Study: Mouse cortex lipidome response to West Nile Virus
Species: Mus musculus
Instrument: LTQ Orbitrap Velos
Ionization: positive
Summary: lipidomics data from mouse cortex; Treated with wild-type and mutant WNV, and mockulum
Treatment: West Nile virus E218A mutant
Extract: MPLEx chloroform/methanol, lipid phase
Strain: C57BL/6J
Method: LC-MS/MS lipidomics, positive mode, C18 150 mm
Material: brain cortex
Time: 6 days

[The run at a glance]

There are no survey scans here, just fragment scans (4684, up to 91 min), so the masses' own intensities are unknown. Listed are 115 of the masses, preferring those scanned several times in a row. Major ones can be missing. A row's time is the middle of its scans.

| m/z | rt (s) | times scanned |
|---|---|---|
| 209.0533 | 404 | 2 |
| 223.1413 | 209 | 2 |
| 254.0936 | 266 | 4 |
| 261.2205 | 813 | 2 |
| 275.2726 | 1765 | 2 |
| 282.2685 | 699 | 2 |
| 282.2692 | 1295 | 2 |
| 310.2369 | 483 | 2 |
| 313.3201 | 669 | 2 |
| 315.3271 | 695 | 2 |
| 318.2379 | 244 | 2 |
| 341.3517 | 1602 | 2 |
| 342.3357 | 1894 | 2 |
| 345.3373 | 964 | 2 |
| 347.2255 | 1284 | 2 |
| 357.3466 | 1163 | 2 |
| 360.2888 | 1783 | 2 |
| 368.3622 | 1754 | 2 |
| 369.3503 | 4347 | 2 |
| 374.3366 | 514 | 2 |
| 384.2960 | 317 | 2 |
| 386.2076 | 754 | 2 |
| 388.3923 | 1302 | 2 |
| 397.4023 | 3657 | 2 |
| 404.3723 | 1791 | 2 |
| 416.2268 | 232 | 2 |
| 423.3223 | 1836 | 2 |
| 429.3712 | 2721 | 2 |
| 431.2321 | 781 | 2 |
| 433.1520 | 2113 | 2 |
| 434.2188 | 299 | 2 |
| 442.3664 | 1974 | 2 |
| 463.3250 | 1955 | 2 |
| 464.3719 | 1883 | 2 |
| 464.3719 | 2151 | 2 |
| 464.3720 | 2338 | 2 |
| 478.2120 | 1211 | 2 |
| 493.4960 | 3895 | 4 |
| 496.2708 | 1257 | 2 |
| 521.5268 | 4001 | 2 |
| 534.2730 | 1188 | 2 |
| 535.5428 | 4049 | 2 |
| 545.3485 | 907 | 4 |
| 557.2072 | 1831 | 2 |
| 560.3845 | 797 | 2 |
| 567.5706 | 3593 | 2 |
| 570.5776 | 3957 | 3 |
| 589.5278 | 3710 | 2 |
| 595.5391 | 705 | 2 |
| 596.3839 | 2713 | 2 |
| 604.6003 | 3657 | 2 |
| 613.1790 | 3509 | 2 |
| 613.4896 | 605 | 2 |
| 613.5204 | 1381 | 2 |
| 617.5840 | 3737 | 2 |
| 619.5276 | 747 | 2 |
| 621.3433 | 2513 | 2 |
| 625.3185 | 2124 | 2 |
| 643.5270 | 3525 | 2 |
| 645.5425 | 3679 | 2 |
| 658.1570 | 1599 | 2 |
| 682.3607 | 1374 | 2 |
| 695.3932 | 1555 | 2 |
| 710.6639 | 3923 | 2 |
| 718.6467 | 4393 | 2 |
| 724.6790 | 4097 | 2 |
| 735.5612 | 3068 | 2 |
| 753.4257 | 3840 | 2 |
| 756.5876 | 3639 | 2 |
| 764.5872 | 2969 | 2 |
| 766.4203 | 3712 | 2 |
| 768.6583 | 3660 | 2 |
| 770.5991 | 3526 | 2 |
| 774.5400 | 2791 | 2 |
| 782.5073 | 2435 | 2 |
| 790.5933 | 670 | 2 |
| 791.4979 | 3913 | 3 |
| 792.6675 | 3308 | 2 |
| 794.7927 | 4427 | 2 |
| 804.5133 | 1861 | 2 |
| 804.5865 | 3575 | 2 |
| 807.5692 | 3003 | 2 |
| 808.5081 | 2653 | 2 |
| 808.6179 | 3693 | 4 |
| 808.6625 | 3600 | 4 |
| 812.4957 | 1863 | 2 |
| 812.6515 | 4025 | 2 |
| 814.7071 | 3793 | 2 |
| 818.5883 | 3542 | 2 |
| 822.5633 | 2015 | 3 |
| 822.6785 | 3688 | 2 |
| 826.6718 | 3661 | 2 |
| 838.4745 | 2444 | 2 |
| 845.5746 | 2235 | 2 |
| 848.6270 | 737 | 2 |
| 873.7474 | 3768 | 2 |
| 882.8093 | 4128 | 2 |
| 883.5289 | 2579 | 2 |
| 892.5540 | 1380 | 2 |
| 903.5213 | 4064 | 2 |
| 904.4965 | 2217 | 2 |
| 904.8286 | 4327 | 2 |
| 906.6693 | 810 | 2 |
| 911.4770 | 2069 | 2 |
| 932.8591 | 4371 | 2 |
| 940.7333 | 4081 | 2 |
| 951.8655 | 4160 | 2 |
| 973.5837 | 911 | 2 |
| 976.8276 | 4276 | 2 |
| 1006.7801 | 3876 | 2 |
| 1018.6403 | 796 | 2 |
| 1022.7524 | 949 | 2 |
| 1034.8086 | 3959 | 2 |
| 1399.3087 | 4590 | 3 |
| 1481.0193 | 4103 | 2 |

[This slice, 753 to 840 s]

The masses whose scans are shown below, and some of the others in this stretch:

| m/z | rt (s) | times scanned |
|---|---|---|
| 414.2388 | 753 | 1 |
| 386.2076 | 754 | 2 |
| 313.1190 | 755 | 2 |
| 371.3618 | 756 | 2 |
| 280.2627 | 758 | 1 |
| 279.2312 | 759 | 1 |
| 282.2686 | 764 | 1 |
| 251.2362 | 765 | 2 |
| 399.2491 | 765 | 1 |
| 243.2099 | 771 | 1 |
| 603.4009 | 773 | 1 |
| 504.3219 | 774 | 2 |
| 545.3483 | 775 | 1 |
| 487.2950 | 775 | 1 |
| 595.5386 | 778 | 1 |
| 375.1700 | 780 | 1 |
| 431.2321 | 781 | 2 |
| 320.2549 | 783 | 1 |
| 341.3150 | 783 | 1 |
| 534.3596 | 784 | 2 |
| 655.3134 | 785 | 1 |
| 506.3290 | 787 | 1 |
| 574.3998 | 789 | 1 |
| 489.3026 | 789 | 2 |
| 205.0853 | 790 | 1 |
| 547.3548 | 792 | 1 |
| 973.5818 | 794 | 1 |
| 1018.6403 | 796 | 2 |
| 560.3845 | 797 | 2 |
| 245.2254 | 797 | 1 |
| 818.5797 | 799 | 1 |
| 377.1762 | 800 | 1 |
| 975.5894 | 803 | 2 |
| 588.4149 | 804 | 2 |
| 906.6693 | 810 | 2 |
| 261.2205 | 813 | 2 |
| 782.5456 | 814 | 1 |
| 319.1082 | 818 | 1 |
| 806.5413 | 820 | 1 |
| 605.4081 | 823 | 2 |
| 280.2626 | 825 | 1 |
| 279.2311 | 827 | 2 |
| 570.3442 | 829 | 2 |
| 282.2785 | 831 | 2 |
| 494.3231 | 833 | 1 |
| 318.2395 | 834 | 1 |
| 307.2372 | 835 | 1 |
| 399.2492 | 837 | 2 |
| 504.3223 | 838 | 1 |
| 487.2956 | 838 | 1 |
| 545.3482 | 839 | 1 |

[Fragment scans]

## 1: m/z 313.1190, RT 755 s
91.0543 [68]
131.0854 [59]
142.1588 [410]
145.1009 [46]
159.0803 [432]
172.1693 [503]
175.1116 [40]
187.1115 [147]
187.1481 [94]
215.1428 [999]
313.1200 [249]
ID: Mass differences fit H3PO4 to 215.1428. Small ions: 131.0854 C10H11+, 91.0543 C7H7+.

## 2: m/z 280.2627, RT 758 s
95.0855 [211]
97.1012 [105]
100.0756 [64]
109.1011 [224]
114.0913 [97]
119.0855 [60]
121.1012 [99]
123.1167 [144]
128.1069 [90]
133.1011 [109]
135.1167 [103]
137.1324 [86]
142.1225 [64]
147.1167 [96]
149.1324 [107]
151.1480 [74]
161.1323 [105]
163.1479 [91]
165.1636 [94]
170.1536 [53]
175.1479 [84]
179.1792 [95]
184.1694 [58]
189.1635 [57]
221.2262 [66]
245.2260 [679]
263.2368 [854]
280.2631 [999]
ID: Likely the lipid FA 18:2 amide (C18H33NO, [M+H]+). Estimated probability 0.72.
Annotated peaks:
  m/z 95.0855 C7H11+
  m/z 97.1012 C7H13+
  m/z 100.0756 C5H10NO+
  m/z 109.1011 C8H13+
  m/z 114.0913 C6H12NO+
  m/z 119.0855 C9H11+
  m/z 121.1012 C9H13+
  m/z 123.1167 C9H15+
  m/z 128.1069 C7H14NO+
  m/z 133.1011 C10H13+
  m/z 135.1167 C10H15+
  m/z 137.1324 C10H17+
  m/z 142.1225 C8H16NO+
  m/z 147.1167 C11H15+
  m/z 149.1324 C11H17+
  m/z 151.1480 C11H19+
  m/z 163.1479 C12H19+
  m/z 165.1636 C12H21+
  m/z 170.1536 C10H20NO+
  m/z 179.1792 C13H23+
  m/z 184.1694 C11H22NO+
  m/z 221.2262 C16H29+
  m/z 245.2260 C18H29+
  m/z 263.2368 C18H31O+
  m/z 280.2631 precursor

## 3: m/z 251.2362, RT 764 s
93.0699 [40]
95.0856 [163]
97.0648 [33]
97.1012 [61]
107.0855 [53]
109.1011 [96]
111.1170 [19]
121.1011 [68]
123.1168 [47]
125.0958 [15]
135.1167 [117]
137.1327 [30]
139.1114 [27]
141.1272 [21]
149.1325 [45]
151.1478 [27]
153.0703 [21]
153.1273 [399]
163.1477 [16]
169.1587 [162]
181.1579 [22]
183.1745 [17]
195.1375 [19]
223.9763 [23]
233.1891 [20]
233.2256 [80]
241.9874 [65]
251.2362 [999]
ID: The ion is C17H31O+. Estimated probability 1.00.
Annotated peaks:
  m/z 93.0699 C7H9+
  m/z 95.0856 C7H11+
  m/z 97.0648 C6H9O+
  m/z 97.1012 C7H13+
  m/z 107.0855 C8H11+
  m/z 109.1011 C8H13+
  m/z 111.1170 C8H15+
  m/z 121.1011 C9H13+
  m/z 123.1168 C9H15+
  m/z 135.1167 C10H15+
  m/z 137.1327 C10H17+
  m/z 139.1114 C9H15O+
  m/z 141.1272 C9H17O+
  m/z 149.1325 C11H17+
  m/z 151.1478 C11H19+
  m/z 153.1273 C10H17O+
  m/z 163.1477 C12H19+
  m/z 169.1587 C11H21O+
  m/z 181.1579 C12H21O+
  m/z 183.1745 C12H23O+
  m/z 233.2256 C17H29+
  m/z 251.2362 precursor

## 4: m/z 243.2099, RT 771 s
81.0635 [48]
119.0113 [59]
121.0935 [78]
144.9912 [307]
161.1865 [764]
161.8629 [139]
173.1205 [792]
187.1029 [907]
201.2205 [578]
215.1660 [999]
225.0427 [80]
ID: Ion formula probably C18H27+. Another ion of the same compound would help confirm this. Some main peaks are unassigned, so the spectrum may be mixed.

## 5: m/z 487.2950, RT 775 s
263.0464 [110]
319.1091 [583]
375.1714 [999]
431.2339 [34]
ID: [M+H]+ of C29H43O4P; best candidate, uncertain: CC(C)(C)c1cc2c(c(C(C)(C)C)c1)OP(=O)(O)Oc1c(cc(C(C)(C)C)cc1C(C)(C)C)C2. Estimated probability 0.54.
Chance of each structure for C29H43O4P [M+H]+:
  CC(C)(C)c1cc2c(c(C(C)(C)C)c1)OP(=O)(O)Oc1c(cc(C(C)(C)C)cc1C(C)(C)C)C2 0.54
  CC(C)(C)c1ccc2c(C(C)(C)C)c1Cc1c(C(C)(C)C)ccc(c1C(C)(C)C)OP(=O)(O)O2 0.04
  COP1(=O)Oc2c(cc(C(C)(C)C)cc2C(C)(C)C)-c2cc(C(C)(C)C)cc(C(C)(C)C)c2O1 0.04
  CC(C)(C)c1cc2c(c(C(C)(C)C)c1)Cc1c(cc(C(C)(C)C)cc1C(C)(C)C)OP(=O)(O)O2 0.04
  something else 0.34
Annotated peaks:
  m/z 263.0464 C13H12O4P+
  m/z 319.1091 C17H20O4P+
  m/z 375.1714 C21H28O4P+

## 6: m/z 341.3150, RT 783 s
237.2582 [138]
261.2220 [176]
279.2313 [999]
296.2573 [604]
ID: Ion formula probably C20H41N2O2+. A better scan would help confirm this.

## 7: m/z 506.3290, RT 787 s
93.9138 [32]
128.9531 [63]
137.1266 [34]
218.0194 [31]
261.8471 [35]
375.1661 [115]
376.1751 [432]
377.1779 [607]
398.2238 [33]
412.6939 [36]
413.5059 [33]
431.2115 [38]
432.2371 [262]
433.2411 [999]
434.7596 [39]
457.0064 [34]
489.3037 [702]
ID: Ion formula probably C29H47NO4P+. What was isolated is the M+2 isotope of that ion.

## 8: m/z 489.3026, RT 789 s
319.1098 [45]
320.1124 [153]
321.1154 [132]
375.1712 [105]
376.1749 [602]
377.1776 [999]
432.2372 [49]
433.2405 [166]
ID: Ion formula probably C29H44O4P+. What was isolated is the M+2 isotope of that ion.

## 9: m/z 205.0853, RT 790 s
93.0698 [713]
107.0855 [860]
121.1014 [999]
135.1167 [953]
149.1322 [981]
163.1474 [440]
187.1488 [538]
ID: The ion is C12H13O3+.

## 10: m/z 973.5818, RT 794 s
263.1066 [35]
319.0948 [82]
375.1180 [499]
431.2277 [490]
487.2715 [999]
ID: Ion formula probably C58H87O8P2+. A better scan would help confirm this. Estimated probability 0.82.
Annotated peaks:
  m/z 487.2715 C25H45O5P2+

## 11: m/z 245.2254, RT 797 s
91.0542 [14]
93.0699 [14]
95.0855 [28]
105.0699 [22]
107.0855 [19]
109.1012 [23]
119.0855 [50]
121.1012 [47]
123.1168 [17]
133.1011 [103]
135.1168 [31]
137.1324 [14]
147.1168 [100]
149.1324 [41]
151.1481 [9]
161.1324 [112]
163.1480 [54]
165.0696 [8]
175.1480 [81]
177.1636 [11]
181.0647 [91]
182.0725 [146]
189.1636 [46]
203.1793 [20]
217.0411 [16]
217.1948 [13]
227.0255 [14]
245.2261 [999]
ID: The ion is C18H29+. Estimated probability 1.00.
Chance of each structure for C18H30O [M+H-H2O]+:
  octadeca-7,9,12,15-tetraen-6-ol, CCC=CCC=CCC=CC=CC(O)CCCCC 0.06
  octadeca-6,10,12,15-tetraen-9-ol, CCC=CCC=CC=CC(O)CC=CCCCCC 0.06
  octadeca-4,6,9,12-tetraen-3-ol, CCCCCC=CCC=CCC=CC=CC(O)CC 0.04
  something else 0.84
Annotated peaks:
  m/z 91.0542 C7H7+
  m/z 93.0699 C7H9+
  m/z 95.0855 C7H11+
  m/z 105.0699 C8H9+
  m/z 107.0855 C8H11+
  m/z 109.1012 C8H13+
  m/z 119.0855 C9H11+
  m/z 121.1012 C9H13+
  m/z 123.1168 C9H15+
  m/z 133.1011 C10H13+
  m/z 135.1168 C10H15+
  m/z 137.1324 C10H17+
  m/z 147.1168 C11H15+
  m/z 149.1324 C11H17+
  m/z 151.1481 C11H19+
  m/z 161.1324 C12H17+
  m/z 163.1480 C12H19+
  m/z 175.1480 C13H19+
  m/z 177.1636 C13H21+
  m/z 189.1636 C14H21+
  m/z 203.1793 C15H23+
  m/z 217.1948 C16H25+
  m/z 245.2261 precursor

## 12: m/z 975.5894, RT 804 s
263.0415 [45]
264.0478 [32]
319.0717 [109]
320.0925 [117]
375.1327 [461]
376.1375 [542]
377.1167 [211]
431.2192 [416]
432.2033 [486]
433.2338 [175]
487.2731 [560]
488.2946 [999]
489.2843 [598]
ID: Ion formula probably C58H87O8P2+. What was isolated is the M+2 isotope of that ion. Estimated probability 0.72.

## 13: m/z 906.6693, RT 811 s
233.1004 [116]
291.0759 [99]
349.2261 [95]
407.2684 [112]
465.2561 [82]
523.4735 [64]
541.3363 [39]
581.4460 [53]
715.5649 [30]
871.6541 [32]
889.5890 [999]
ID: The ion is C45H96NO16+. A better scan would help confirm this. Some main peaks are unassigned, so the spectrum may be mixed.

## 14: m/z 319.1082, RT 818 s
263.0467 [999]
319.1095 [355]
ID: Ion formula probably C16H16FN2O4+. A better scan would help confirm this. Estimated probability 0.82.
Annotated peaks:
  m/z 263.0467 C12H8FN2O4+
  m/z 319.1095 precursor

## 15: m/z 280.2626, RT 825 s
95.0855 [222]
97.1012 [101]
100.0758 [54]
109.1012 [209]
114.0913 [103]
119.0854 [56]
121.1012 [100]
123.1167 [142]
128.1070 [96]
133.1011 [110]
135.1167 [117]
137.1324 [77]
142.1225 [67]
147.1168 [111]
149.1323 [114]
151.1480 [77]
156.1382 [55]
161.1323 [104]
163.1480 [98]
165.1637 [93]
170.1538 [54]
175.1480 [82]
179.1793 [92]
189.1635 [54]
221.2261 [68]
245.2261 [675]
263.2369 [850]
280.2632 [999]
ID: A weak lead: FA 18:2 amide, C18H33NO, [M+H]+. Estimated probability 0.69.
Annotated peaks:
  m/z 95.0855 C7H11+
  m/z 97.1012 C7H13+
  m/z 100.0758 C5H10NO+
  m/z 109.1012 C8H13+
  m/z 114.0913 C6H12NO+
  m/z 119.0854 C9H11+
  m/z 121.1012 C9H13+
  m/z 123.1167 C9H15+
  m/z 128.1070 C7H14NO+
  m/z 133.1011 C10H13+
  m/z 135.1167 C10H15+
  m/z 137.1324 C10H17+
  m/z 142.1225 C8H16NO+
  m/z 147.1168 C11H15+
  m/z 149.1323 C11H17+
  m/z 151.1480 C11H19+
  m/z 156.1382 C9H18NO+
  m/z 163.1480 C12H19+
  m/z 165.1637 C12H21+
  m/z 170.1538 C10H20NO+
  m/z 179.1793 C13H23+
  m/z 221.2261 C16H29+
  m/z 245.2261 C18H29+
  m/z 263.2369 C18H31O+
  m/z 280.2632 precursor

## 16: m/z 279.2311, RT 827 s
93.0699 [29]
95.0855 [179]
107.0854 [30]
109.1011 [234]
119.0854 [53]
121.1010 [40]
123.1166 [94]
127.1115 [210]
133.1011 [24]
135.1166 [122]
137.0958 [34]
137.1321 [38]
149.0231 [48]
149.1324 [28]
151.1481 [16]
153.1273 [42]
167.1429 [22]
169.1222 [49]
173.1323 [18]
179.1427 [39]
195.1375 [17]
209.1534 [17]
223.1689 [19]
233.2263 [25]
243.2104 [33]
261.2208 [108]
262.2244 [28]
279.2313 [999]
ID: The ion is C18H31O2+. Estimated probability 1.00.
Annotated peaks:
  m/z 93.0699 C7H9+
  m/z 95.0855 C7H11+
  m/z 107.0854 C8H11+
  m/z 109.1011 C8H13+
  m/z 119.0854 C9H11+
  m/z 121.1010 C9H13+
  m/z 123.1166 C9H15+
  m/z 127.1115 C8H15O+
  m/z 133.1011 C10H13+
  m/z 135.1166 C10H15+
  m/z 137.0958 C9H13O+
  m/z 137.1321 C10H17+
  m/z 149.1324 C11H17+
  m/z 151.1481 C11H19+
  m/z 153.1273 C10H17O+
  m/z 167.1429 C11H19O+
  m/z 169.1222 C10H17O2+
  m/z 179.1427 C12H19O+
  m/z 195.1375 C12H19O2+
  m/z 209.1534 C13H21O2+
  m/z 223.1689 C14H23O2+
  m/z 233.2263 C17H29+
  m/z 243.2104 C18H27+
  m/z 261.2208 C18H29O+
  m/z 279.2313 precursor

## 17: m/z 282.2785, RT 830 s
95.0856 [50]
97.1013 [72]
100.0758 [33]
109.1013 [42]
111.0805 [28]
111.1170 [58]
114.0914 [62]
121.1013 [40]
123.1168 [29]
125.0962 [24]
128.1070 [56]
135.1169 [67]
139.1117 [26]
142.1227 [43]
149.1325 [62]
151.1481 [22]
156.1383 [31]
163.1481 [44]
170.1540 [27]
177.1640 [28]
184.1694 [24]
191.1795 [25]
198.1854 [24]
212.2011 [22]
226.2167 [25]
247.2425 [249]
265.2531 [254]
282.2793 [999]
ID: A weak lead: FA 18:1 amide, C18H35NO, [M+H]+. Estimated probability 0.50.
Annotated peaks:
  m/z 95.0856 C7H11+
  m/z 97.1013 C7H13+
  m/z 100.0758 C5H10NO+
  m/z 109.1013 C8H13+
  m/z 111.0805 C7H11O+
  m/z 111.1170 C8H15+
  m/z 114.0914 C6H12NO+
  m/z 121.1013 C9H13+
  m/z 123.1168 C9H15+
  m/z 125.0962 C8H13O+
  m/z 128.1070 C7H14NO+
  m/z 135.1169 C10H15+
  m/z 139.1117 C9H15O+
  m/z 142.1227 C8H16NO+
  m/z 149.1325 C11H17+
  m/z 151.1481 C11H19+
  m/z 156.1383 C9H18NO+
  m/z 170.1540 C10H20NO+
  m/z 184.1694 C11H22NO+
  m/z 198.1854 C12H24NO+
  m/z 212.2011 C13H26NO+
  m/z 226.2167 C14H28NO+
  m/z 247.2425 C18H31+
  m/z 265.2531 C18H33O+
  m/z 282.2793 precursor

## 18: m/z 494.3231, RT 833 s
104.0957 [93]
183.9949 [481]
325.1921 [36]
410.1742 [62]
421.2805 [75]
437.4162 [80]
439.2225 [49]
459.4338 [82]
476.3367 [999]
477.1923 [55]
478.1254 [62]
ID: Ion formula probably C24H49NO7P+.

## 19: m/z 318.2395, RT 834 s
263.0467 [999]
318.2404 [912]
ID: The ion is C18H33NNaO2+. Another ion of the same compound would help confirm this. Some main peaks are unassigned, so the spectrum may be mixed.

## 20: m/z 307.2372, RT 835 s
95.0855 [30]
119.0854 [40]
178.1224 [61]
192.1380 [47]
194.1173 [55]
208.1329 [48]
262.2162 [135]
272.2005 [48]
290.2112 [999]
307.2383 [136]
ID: The ion is C18H31N2O2+. Estimated probability 0.97.
Annotated peaks:
  m/z 119.0854 C9H11+
  m/z 178.1224 C11H16NO+
  m/z 192.1380 C12H18NO+
  m/z 194.1173 C11H16NO2+
  m/z 208.1329 C12H18NO2+
  m/z 262.2162 C17H28NO+
  m/z 272.2005 C18H26NO+
  m/z 290.2112 C18H28NO2+
  m/z 307.2383 precursor

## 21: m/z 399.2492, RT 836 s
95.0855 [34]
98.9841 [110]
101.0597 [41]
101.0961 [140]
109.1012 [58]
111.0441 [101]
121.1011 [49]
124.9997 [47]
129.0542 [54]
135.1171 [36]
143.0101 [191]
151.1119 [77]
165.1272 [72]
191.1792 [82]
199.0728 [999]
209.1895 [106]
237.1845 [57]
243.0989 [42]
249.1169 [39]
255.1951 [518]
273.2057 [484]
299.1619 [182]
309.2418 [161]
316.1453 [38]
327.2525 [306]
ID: Likely Tri(butoxyethyl)phosphate, CCCCOCCOP(=O)(OCCOCCCC)OCCOCCCC or a close isomer (C18H39O7P, [M+H]+). Estimated probability 0.77.
Chance of each structure for C18H39O7P [M+H]+:
  Tri(butoxyethyl)phosphate, CCCCOCCOP(=O)(OCCOCCCC)OCCOCCCC 0.46
  tris[2-(2-methylpropoxy)ethyl] phosphate, CC(C)COCCOP(=O)(OCCOCC(C)C)OCCOCC(C)C 0.05
  something else 0.49
Annotated peaks:
  m/z 98.9841 H4O4P+
  m/z 101.0597 C5H9O2+
  m/z 101.0961 C6H13O+
  m/z 109.1012 C8H13+
  m/z 111.0441 C6H7O2+
  m/z 121.1011 C9H13+
  m/z 124.9997 C2H6O4P+
  m/z 129.0542 C6H9O3+
  m/z 143.0101 C2H8O5P+
  m/z 151.1119 C10H15O+
  m/z 165.1272 C11H17O+
  m/z 191.1792 C14H23+
  m/z 199.0728 C6H16O5P+
  m/z 209.1895 C14H25O+
  m/z 237.1845 C15H25O2+
  m/z 243.0989 C8H20O6P+
  m/z 255.1951 C15H27O3+
  m/z 273.2057 C15H29O4+
  m/z 299.1619 C12H28O6P+

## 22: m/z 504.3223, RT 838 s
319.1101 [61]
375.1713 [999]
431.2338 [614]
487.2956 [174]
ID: Ion formula probably C29H47NO4P+. Estimated probability 0.59.
Chance of each structure for C29H43O4P [M+NH4]+:
  CC(C)(C)c1cc2c(c(C(C)(C)C)c1)OP(=O)(O)Oc1c(cc(C(C)(C)C)cc1C(C)(C)C)C2 0.47
  something else 0.53
Annotated peaks:
  m/z 319.1101 C17H20O4P+
  m/z 375.1713 C21H28O4P+
  m/z 431.2338 C25H36O4P+
  m/z 487.2956 C29H44O4P+

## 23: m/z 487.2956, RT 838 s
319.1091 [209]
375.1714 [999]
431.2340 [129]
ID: [M+H]+ of C29H43O4P; best candidate, uncertain: CC(C)(C)c1cc2c(c(C(C)(C)C)c1)OP(=O)(O)Oc1c(cc(C(C)(C)C)cc1C(C)(C)C)C2. Estimated probability 0.54. Likely class: Organic phosphoric acids and derivatives.
Chance of each structure for C29H43O4P [M+H]+:
  CC(C)(C)c1cc2c(c(C(C)(C)C)c1)OP(=O)(O)Oc1c(cc(C(C)(C)C)cc1C(C)(C)C)C2 0.54
  CC(C)(C)c1ccc2c(C(C)(C)C)c1Cc1c(C(C)(C)C)ccc(c1C(C)(C)C)OP(=O)(O)O2 0.04
  COP1(=O)Oc2c(cc(C(C)(C)C)cc2C(C)(C)C)-c2cc(C(C)(C)C)cc(C(C)(C)C)c2O1 0.04
  CC(C)(C)c1cc2c(c(C(C)(C)C)c1)Cc1c(cc(C(C)(C)C)cc1C(C)(C)C)OP(=O)(O)O2 0.04
  something else 0.34
Annotated peaks:
  m/z 319.1091 C17H20O4P+
  m/z 375.1714 C21H28O4P+
  m/z 431.2340 C25H36O4P+

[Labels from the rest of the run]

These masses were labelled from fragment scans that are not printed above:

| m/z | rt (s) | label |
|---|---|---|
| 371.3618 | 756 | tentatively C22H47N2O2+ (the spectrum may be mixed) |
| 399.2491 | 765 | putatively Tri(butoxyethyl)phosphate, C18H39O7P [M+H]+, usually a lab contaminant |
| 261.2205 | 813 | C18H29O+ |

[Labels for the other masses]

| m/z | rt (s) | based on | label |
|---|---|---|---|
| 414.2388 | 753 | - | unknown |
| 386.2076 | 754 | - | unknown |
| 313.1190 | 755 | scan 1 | unknown |
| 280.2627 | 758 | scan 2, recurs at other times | likely FA 18:2 amide, C18H33NO [M+H]+ (perhaps background, or a peak's tail) |
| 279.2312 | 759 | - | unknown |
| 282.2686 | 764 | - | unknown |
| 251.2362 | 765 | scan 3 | C17H31O+ |
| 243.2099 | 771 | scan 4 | tentatively C18H27+ (the spectrum may be mixed) |
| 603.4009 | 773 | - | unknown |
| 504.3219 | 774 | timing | probably [M+NH4]+ of the molecule that gives 487.2950 (C29H43O4P), usually a lab contaminant |
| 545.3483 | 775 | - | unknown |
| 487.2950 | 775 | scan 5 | tentatively CC(C)(C)c1cc2c(c(C(C)(C)C)c1)OP(=O)(O)Oc1c(cc(C(C)(C)C)cc1C(C)(C)C)C2, C29H43O4P [M+H]+, usually a lab contaminant |
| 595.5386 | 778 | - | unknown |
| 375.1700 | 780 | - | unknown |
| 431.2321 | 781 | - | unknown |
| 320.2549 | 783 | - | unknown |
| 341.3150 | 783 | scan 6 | tentatively C20H41N2O2+ |
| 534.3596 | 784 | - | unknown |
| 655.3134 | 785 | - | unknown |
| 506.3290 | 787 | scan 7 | perhaps an isotope peak of C29H47NO4P+ |
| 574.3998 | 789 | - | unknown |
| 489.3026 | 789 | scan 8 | perhaps an isotope peak of C29H44O4P+ |
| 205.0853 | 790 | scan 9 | probably C12H13O3+ |
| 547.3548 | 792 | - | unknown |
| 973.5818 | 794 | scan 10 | tentatively C58H87O8P2+ |
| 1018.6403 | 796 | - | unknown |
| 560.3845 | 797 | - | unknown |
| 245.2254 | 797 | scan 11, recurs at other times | C18H29+ (perhaps background, or a peak's tail) |
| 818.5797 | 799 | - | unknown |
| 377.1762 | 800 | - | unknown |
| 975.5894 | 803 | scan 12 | perhaps an isotope peak of C58H87O8P2+ |
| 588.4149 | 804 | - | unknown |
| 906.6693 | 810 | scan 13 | probably C45H96NO16+ (the spectrum may be mixed) |
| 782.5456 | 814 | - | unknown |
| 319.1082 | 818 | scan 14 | tentatively C16H16FN2O4+ |
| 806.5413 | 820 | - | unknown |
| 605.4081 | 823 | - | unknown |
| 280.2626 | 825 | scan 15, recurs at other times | tentatively FA 18:2 amide, C18H33NO [M+H]+ (perhaps background, or a peak's tail) |
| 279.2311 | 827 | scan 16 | C18H31O2+ |
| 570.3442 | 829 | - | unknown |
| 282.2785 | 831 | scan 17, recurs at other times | tentatively FA 18:1 amide, C18H35NO [M+H]+, usually a lab contaminant (perhaps background, or a peak's tail) |
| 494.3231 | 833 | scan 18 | tentatively C24H49NO7P+ |
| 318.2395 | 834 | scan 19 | probably C18H33NNaO2+ (the spectrum may be mixed) |
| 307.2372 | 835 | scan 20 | C18H31N2O2+ |
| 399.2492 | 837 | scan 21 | likely Tri(butoxyethyl)phosphate or an isomer, C18H39O7P [M+H]+, usually a lab contaminant |
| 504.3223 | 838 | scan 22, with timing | probably [M+NH4]+ of the molecule that gives 487.2956 (C29H43O4P), usually a lab contaminant |
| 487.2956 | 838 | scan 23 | tentatively CC(C)(C)c1cc2c(c(C(C)(C)C)c1)OP(=O)(O)Oc1c(cc(C(C)(C)C)cc1C(C)(C)C)C2, C29H43O4P [M+H]+, usually a lab contaminant |
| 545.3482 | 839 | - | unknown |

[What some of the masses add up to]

- At 775 s, 2 masses probably come from one molecule, tentatively CC(C)(C)c1cc2c(c(C(C)(C)C)c1)OP(=O)(O)Oc1c(cc(C(C)(C)C)cc1C(C)(C)C)C2 (C29H43O4P), usually a lab contaminant: 487.2950 [M+H]+ and 504.3219 [M+NH4]+.
- At 838 s, 2 masses probably come from one molecule, tentatively CC(C)(C)c1cc2c(c(C(C)(C)C)c1)OP(=O)(O)Oc1c(cc(C(C)(C)C)cc1C(C)(C)C)C2 (C29H43O4P), usually a lab contaminant: 487.2956 [M+H]+ and 504.3223 [M+NH4]+.